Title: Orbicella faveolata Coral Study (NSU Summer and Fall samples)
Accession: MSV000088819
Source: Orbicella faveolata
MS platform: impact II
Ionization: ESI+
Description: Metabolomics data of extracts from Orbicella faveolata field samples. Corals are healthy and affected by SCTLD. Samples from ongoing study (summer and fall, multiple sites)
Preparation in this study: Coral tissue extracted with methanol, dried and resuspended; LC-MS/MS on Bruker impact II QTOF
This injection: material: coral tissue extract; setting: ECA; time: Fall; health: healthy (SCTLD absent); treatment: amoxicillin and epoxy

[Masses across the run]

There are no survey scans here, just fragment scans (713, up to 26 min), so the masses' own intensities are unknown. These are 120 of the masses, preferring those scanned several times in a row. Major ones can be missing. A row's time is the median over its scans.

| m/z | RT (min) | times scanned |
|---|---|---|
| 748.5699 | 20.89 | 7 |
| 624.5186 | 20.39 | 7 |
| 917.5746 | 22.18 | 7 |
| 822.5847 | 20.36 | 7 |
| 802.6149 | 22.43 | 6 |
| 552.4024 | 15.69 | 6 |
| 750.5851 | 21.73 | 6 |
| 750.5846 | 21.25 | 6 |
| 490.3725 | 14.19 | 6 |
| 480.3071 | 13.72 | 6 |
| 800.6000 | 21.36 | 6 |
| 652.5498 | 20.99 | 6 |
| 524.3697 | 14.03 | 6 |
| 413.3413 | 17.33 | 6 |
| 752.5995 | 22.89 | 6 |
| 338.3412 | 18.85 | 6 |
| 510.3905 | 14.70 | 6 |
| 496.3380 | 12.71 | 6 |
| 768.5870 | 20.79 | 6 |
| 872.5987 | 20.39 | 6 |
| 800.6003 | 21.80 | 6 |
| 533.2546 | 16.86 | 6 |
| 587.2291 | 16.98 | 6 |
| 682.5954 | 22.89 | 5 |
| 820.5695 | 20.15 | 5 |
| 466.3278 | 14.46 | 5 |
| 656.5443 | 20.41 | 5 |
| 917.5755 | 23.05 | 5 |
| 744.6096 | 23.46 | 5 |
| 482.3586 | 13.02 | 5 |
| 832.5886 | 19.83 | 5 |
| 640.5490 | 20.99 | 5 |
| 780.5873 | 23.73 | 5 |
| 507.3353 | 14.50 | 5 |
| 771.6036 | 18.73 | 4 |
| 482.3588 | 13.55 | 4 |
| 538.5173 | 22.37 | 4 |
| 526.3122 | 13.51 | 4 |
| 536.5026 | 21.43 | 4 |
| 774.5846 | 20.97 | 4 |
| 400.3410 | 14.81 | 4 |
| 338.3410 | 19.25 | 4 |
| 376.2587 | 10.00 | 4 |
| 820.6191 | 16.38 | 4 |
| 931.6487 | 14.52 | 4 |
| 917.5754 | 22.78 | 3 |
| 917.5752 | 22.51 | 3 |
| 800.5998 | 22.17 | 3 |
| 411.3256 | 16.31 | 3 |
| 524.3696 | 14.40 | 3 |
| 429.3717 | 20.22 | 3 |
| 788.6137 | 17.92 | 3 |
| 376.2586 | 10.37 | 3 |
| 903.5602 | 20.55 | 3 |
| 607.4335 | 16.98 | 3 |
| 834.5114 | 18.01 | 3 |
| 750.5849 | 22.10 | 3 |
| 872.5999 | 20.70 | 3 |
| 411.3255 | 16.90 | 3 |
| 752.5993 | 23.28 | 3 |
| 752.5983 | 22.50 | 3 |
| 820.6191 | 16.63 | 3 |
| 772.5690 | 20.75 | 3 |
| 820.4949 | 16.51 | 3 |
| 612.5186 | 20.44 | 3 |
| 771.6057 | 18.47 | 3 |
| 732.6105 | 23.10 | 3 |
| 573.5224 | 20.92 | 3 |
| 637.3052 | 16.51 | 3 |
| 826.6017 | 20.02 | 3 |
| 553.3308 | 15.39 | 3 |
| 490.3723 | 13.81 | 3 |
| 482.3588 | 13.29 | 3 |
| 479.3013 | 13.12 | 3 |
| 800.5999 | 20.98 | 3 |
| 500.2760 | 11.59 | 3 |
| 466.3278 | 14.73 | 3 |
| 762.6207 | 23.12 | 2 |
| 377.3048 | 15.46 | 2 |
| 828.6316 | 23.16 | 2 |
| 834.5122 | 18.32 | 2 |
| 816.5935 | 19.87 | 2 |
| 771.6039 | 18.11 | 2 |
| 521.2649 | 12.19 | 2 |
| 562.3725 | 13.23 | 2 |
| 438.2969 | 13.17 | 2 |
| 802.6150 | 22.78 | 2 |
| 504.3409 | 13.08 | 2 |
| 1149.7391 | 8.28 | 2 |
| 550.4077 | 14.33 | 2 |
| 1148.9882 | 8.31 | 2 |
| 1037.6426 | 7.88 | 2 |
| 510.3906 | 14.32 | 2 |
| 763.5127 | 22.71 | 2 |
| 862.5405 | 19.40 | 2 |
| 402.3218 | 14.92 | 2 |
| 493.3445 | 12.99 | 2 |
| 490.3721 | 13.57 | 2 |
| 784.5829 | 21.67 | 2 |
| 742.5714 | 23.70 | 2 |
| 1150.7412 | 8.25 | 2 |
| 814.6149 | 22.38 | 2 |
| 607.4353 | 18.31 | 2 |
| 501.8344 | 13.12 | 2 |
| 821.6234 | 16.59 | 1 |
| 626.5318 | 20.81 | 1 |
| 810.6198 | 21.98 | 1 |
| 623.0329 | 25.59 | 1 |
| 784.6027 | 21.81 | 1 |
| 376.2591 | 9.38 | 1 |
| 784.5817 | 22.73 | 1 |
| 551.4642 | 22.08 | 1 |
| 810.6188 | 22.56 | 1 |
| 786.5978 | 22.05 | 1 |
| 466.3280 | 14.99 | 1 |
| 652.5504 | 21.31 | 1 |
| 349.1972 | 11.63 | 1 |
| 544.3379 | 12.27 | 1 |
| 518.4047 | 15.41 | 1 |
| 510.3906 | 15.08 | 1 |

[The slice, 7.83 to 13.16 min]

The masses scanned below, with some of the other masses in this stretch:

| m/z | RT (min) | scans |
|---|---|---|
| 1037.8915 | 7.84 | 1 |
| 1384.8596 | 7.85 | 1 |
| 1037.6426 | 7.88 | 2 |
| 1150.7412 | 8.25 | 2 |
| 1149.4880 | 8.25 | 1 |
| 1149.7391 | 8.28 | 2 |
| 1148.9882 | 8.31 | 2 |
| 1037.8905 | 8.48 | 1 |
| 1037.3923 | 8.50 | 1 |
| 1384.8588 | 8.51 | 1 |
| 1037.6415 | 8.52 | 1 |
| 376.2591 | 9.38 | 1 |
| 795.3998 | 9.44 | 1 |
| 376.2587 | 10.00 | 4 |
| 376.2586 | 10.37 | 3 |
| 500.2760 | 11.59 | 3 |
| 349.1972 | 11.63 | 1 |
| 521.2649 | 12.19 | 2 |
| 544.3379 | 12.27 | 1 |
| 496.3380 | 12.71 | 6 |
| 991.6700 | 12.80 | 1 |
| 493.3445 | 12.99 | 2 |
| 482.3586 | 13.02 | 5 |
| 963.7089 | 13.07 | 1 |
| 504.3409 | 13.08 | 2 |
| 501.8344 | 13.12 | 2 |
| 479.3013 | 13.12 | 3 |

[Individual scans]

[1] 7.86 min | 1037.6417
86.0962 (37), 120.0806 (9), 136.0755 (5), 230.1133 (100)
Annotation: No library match. No confident formula. By mass alone: 120.0806 C8H10N+, 86.0962 C5H12N+. Commonly read as 86.0962 (leucine or isoleucine immonium), though other structures fit.

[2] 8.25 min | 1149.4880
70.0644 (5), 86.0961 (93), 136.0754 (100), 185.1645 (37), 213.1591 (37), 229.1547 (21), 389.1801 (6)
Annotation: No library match. No confident formula. By mass alone: 136.0754 C8H10NO+, 86.0961 C5H12N+, 70.0644 C4H8N+. Commonly read as 136.0754 (tyrosine immonium), 86.0961 (leucine or isoleucine immonium), though other structures fit.

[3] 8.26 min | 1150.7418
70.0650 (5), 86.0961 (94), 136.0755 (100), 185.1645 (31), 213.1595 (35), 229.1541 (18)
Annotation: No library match. No confident formula. By mass alone: 136.0755 C8H10NO+, 86.0961 C5H12N+. Commonly read as 136.0755 (tyrosine immonium), 86.0961 (leucine or isoleucine immonium), though other structures fit.

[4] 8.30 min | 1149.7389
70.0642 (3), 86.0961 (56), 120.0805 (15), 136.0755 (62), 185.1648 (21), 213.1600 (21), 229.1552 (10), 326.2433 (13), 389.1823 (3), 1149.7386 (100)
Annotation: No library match. No confident formula. By mass alone: 136.0755 C8H10NO+, 120.0805 C8H10N+, 86.0961 C5H12N+, 70.0642 C4H8N+. Commonly read as 136.0755 (tyrosine immonium), 120.0805 (phenylalanine immonium), 86.0961 (leucine or isoleucine immonium), though other structures fit.

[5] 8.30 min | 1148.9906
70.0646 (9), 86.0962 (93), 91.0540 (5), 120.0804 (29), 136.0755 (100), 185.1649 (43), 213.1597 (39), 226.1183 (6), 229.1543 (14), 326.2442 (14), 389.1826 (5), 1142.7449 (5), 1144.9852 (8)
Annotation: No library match. No confident formula. By mass alone: 136.0755 C8H10NO+, 120.0804 C8H10N+, 86.0962 C5H12N+, 70.0646 C4H8N+. Commonly read as 136.0755 (tyrosine immonium), 120.0804 (phenylalanine immonium), 86.0962 (leucine or isoleucine immonium), though other structures fit.

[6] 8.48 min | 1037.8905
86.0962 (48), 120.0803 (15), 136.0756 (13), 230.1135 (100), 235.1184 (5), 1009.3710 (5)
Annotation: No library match. No confident formula. By mass alone: 136.0756 C8H10NO+, 120.0803 C8H10N+, 86.0962 C5H12N+. Commonly read as 120.0803 (phenylalanine immonium), 86.0962 (leucine or isoleucine immonium), though other structures fit.

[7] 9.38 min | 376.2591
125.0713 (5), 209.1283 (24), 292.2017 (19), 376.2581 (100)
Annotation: Tentatively CC(C)(C)C(=O)Nc1cc(NC(=O)C(C)(C)C)cc(NC(=O)C(C)(C)C)c1 (C21H33N3O3, [M+H]+). (p = 0.53).
Annotated peaks:
m/z 376.2581 C21H34N3O3+ (precursor)
m/z 292.2017 C16H26N3O2+ (loss of C5H8O)
m/z 209.1283 C11H17N2O2+
m/z 125.0713 C6H9N2O+
Candidates for C21H33N3O3 [M+H]+, with the chance of each:
CC(C)(C)C(=O)Nc1cc(NC(=O)C(C)(C)C)cc(NC(=O)C(C)(C)C)c1 0.53
N-[3,5-bis(3-methylbutanoylamino)phenyl]-3-methylbutanamide, CC(C)CC(=O)Nc1cc(NC(=O)CC(C)C)cc(NC(=O)CC(C)C)c1 0.12
other 0.35

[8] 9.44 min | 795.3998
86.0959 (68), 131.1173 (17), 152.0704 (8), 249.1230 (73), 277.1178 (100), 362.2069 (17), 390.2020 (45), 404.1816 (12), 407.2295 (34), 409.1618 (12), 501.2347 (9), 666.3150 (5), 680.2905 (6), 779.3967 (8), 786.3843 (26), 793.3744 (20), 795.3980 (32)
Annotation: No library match. No confident formula. By mass alone: 152.0704 C8H10NO2+, 86.0959 C5H12N+. Commonly read as 86.0959 (leucine or isoleucine immonium), though other structures fit.

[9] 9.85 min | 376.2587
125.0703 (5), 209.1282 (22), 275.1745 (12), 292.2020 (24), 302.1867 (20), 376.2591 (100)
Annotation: [M+H]+ of C21H33N3O3, probably CC(C)(C)C(=O)Nc1cc(NC(=O)C(C)(C)C)cc(NC(=O)C(C)(C)C)c1. (p = 0.71).
Annotated peaks:
m/z 376.2591 C21H34N3O3+ (precursor)
m/z 275.1745 C16H23N2O2+ (piece *c1cc(NC(=O)C(C)(C)C)cc(NC(=O)C(C)(C)C)c1)
m/z 209.1282 C11H17N2O2+
m/z 125.0703 C6H9N2O+
Candidates for C21H33N3O3 [M+H]+, with the chance of each:
CC(C)(C)C(=O)Nc1cc(NC(=O)C(C)(C)C)cc(NC(=O)C(C)(C)C)c1 0.71
other 0.29

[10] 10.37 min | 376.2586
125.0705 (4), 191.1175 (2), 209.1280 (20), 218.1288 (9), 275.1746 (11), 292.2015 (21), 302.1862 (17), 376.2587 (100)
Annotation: Tentatively CC(C)(C)C(=O)Nc1cc(NC(=O)C(C)(C)C)cc(NC(=O)C(C)(C)C)c1 (C21H33N3O3, [M+H]+). (p = 0.69). Class: Benzene and substituted derivatives.
Annotated peaks:
m/z 376.2587 C21H34N3O3+ (precursor)
m/z 292.2015 C16H26N3O2+ (loss of C5H8O)
m/z 275.1746 C16H23N2O2+
m/z 209.1280 C11H17N2O2+
m/z 191.1175 C11H15N2O+
m/z 125.0705 C6H9N2O+
Candidates for C21H33N3O3 [M+H]+, with the chance of each:
CC(C)(C)C(=O)Nc1cc(NC(=O)C(C)(C)C)cc(NC(=O)C(C)(C)C)c1 0.69
other 0.31

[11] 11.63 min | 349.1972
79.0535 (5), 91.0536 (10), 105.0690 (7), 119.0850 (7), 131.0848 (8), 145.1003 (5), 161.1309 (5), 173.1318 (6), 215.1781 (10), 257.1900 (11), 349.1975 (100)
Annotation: Ion formula probably C18H30NaO5+. A better scan would help confirm this. (p = 0.73).
Annotated peaks:
m/z 349.1975 C18H30NaO5+ (precursor)
m/z 257.1900 C18H25O+
m/z 215.1781 C16H23+
m/z 173.1318 C13H17+
m/z 161.1309 C12H17+
m/z 145.1003 C11H13+
m/z 131.0848 C10H11+
m/z 119.0850 C9H11+
m/z 105.0690 C8H9+
m/z 91.0536 C7H7+
m/z 79.0535 C6H7+

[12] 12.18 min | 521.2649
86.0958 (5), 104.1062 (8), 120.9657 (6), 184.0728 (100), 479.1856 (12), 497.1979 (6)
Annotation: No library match. No confident formula. By mass alone: 104.1062 C5H14NO+, 86.0958 C5H12N+.

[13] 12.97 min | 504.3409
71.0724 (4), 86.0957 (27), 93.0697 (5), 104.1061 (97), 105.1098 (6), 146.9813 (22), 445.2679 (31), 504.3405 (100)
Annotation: A weak lead: LPC O-16:0, C24H52NO6P, [M+Na]+. (p = 0.58).
Annotated peaks:
m/z 504.3405 C24H52NNaO6P+ (precursor)
m/z 445.2679 C21H43NaO6P+ (loss of C3H9N)
m/z 146.9813 C2H5NaO4P+
m/z 104.1061 C5H14NO+
m/z 93.0697 C7H9+
m/z 86.0957 C5H12N+

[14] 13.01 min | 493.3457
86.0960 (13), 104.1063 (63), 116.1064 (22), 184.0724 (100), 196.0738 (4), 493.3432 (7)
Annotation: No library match. No confident formula. By mass alone: 104.1063 C5H14NO+, 86.0960 C5H12N+. Commonly read as 104.1063 (choline), though other structures fit.

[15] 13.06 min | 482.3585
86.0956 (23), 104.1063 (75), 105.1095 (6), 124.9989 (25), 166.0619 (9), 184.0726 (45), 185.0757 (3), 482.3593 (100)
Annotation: Appears at about the same time as scan 13, and together they fit one molecule, C24H52NO6P, as [M+Na]+ there and [M+H]+ here. LPC O-16:0, C24H52NO6P, [M+H]+ (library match). The spectrum gives chain length, not branching or attachment site.
Annotated peaks:
m/z 482.3593 C24H53NO6P+ (precursor)
m/z 166.0619 C5H13NO3P+
m/z 124.9989 C2H6O4P+
m/z 104.1063 C5H14NO+
m/z 86.0956 C5H12N+

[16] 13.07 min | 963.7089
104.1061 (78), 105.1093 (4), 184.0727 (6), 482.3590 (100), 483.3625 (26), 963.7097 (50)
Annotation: Elutes with scan 15, and together they fit one molecule, C24H52NO6P, as [M+H]+ there and [2M+H]+ here. So this ion is probably C48H105N2O12P2+.
Annotated peaks:
m/z 963.7097 C48H105N2O12P2+ (precursor)
m/z 104.1061 C5H14NO+

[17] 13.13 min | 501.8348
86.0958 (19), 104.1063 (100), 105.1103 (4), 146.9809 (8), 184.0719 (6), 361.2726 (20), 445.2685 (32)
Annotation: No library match. No confident formula. By mass alone: 104.1063 C5H14NO+, 86.0958 C5H12N+. Commonly read as 104.1063 (choline), though other structures fit.

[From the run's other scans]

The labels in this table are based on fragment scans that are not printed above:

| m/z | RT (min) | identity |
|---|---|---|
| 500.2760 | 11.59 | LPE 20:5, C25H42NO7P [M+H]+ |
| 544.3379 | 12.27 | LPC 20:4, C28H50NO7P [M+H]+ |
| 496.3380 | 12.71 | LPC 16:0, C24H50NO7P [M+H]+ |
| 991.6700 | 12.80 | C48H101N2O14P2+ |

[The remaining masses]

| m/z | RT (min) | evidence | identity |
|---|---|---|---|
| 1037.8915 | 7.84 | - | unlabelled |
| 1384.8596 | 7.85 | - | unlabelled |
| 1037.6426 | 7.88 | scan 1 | unlabelled |
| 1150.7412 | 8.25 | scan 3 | unlabelled |
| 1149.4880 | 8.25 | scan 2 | unlabelled |
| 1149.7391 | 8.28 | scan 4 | unlabelled |
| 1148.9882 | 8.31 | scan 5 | unlabelled |
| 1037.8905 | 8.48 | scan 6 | unlabelled |
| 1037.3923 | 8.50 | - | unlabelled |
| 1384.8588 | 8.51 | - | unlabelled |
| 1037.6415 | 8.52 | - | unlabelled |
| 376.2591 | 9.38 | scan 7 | tentatively CC(C)(C)C(=O)Nc1cc(NC(=O)C(C)(C)C)cc(NC(=O)C(C)(C)C)c1, C21H33N3O3 [M+H]+, usually a lab contaminant |
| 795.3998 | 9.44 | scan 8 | unlabelled |
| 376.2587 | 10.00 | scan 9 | likely CC(C)(C)C(=O)Nc1cc(NC(=O)C(C)(C)C)cc(NC(=O)C(C)(C)C)c1, C21H33N3O3 [M+H]+, usually a lab contaminant |
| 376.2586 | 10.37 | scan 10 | tentatively CC(C)(C)C(=O)Nc1cc(NC(=O)C(C)(C)C)cc(NC(=O)C(C)(C)C)c1, C21H33N3O3 [M+H]+, usually a lab contaminant |
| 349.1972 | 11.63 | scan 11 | tentatively C18H30NaO5+ |
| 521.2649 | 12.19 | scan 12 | unlabelled |
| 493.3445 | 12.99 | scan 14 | unlabelled |
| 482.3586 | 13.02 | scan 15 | putatively LPC O-16:0, C24H52NO6P [M+H]+ |
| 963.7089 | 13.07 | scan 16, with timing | probably [2M+H]+ of the molecule that gives 482.3586 (putatively LPC O-16:0) |
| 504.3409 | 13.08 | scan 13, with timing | probably [M+Na]+ of the molecule that gives 482.3586 (putatively LPC O-16:0) |
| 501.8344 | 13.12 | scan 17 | unlabelled |
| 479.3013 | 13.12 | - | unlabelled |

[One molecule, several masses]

- At 13.02 min, 3 masses probably come from one molecule, putatively LPC O-16:0 (C24H52NO6P): 482.3586 [M+H]+, 504.3409 [M+Na]+ and 963.7089 [2M+H]+.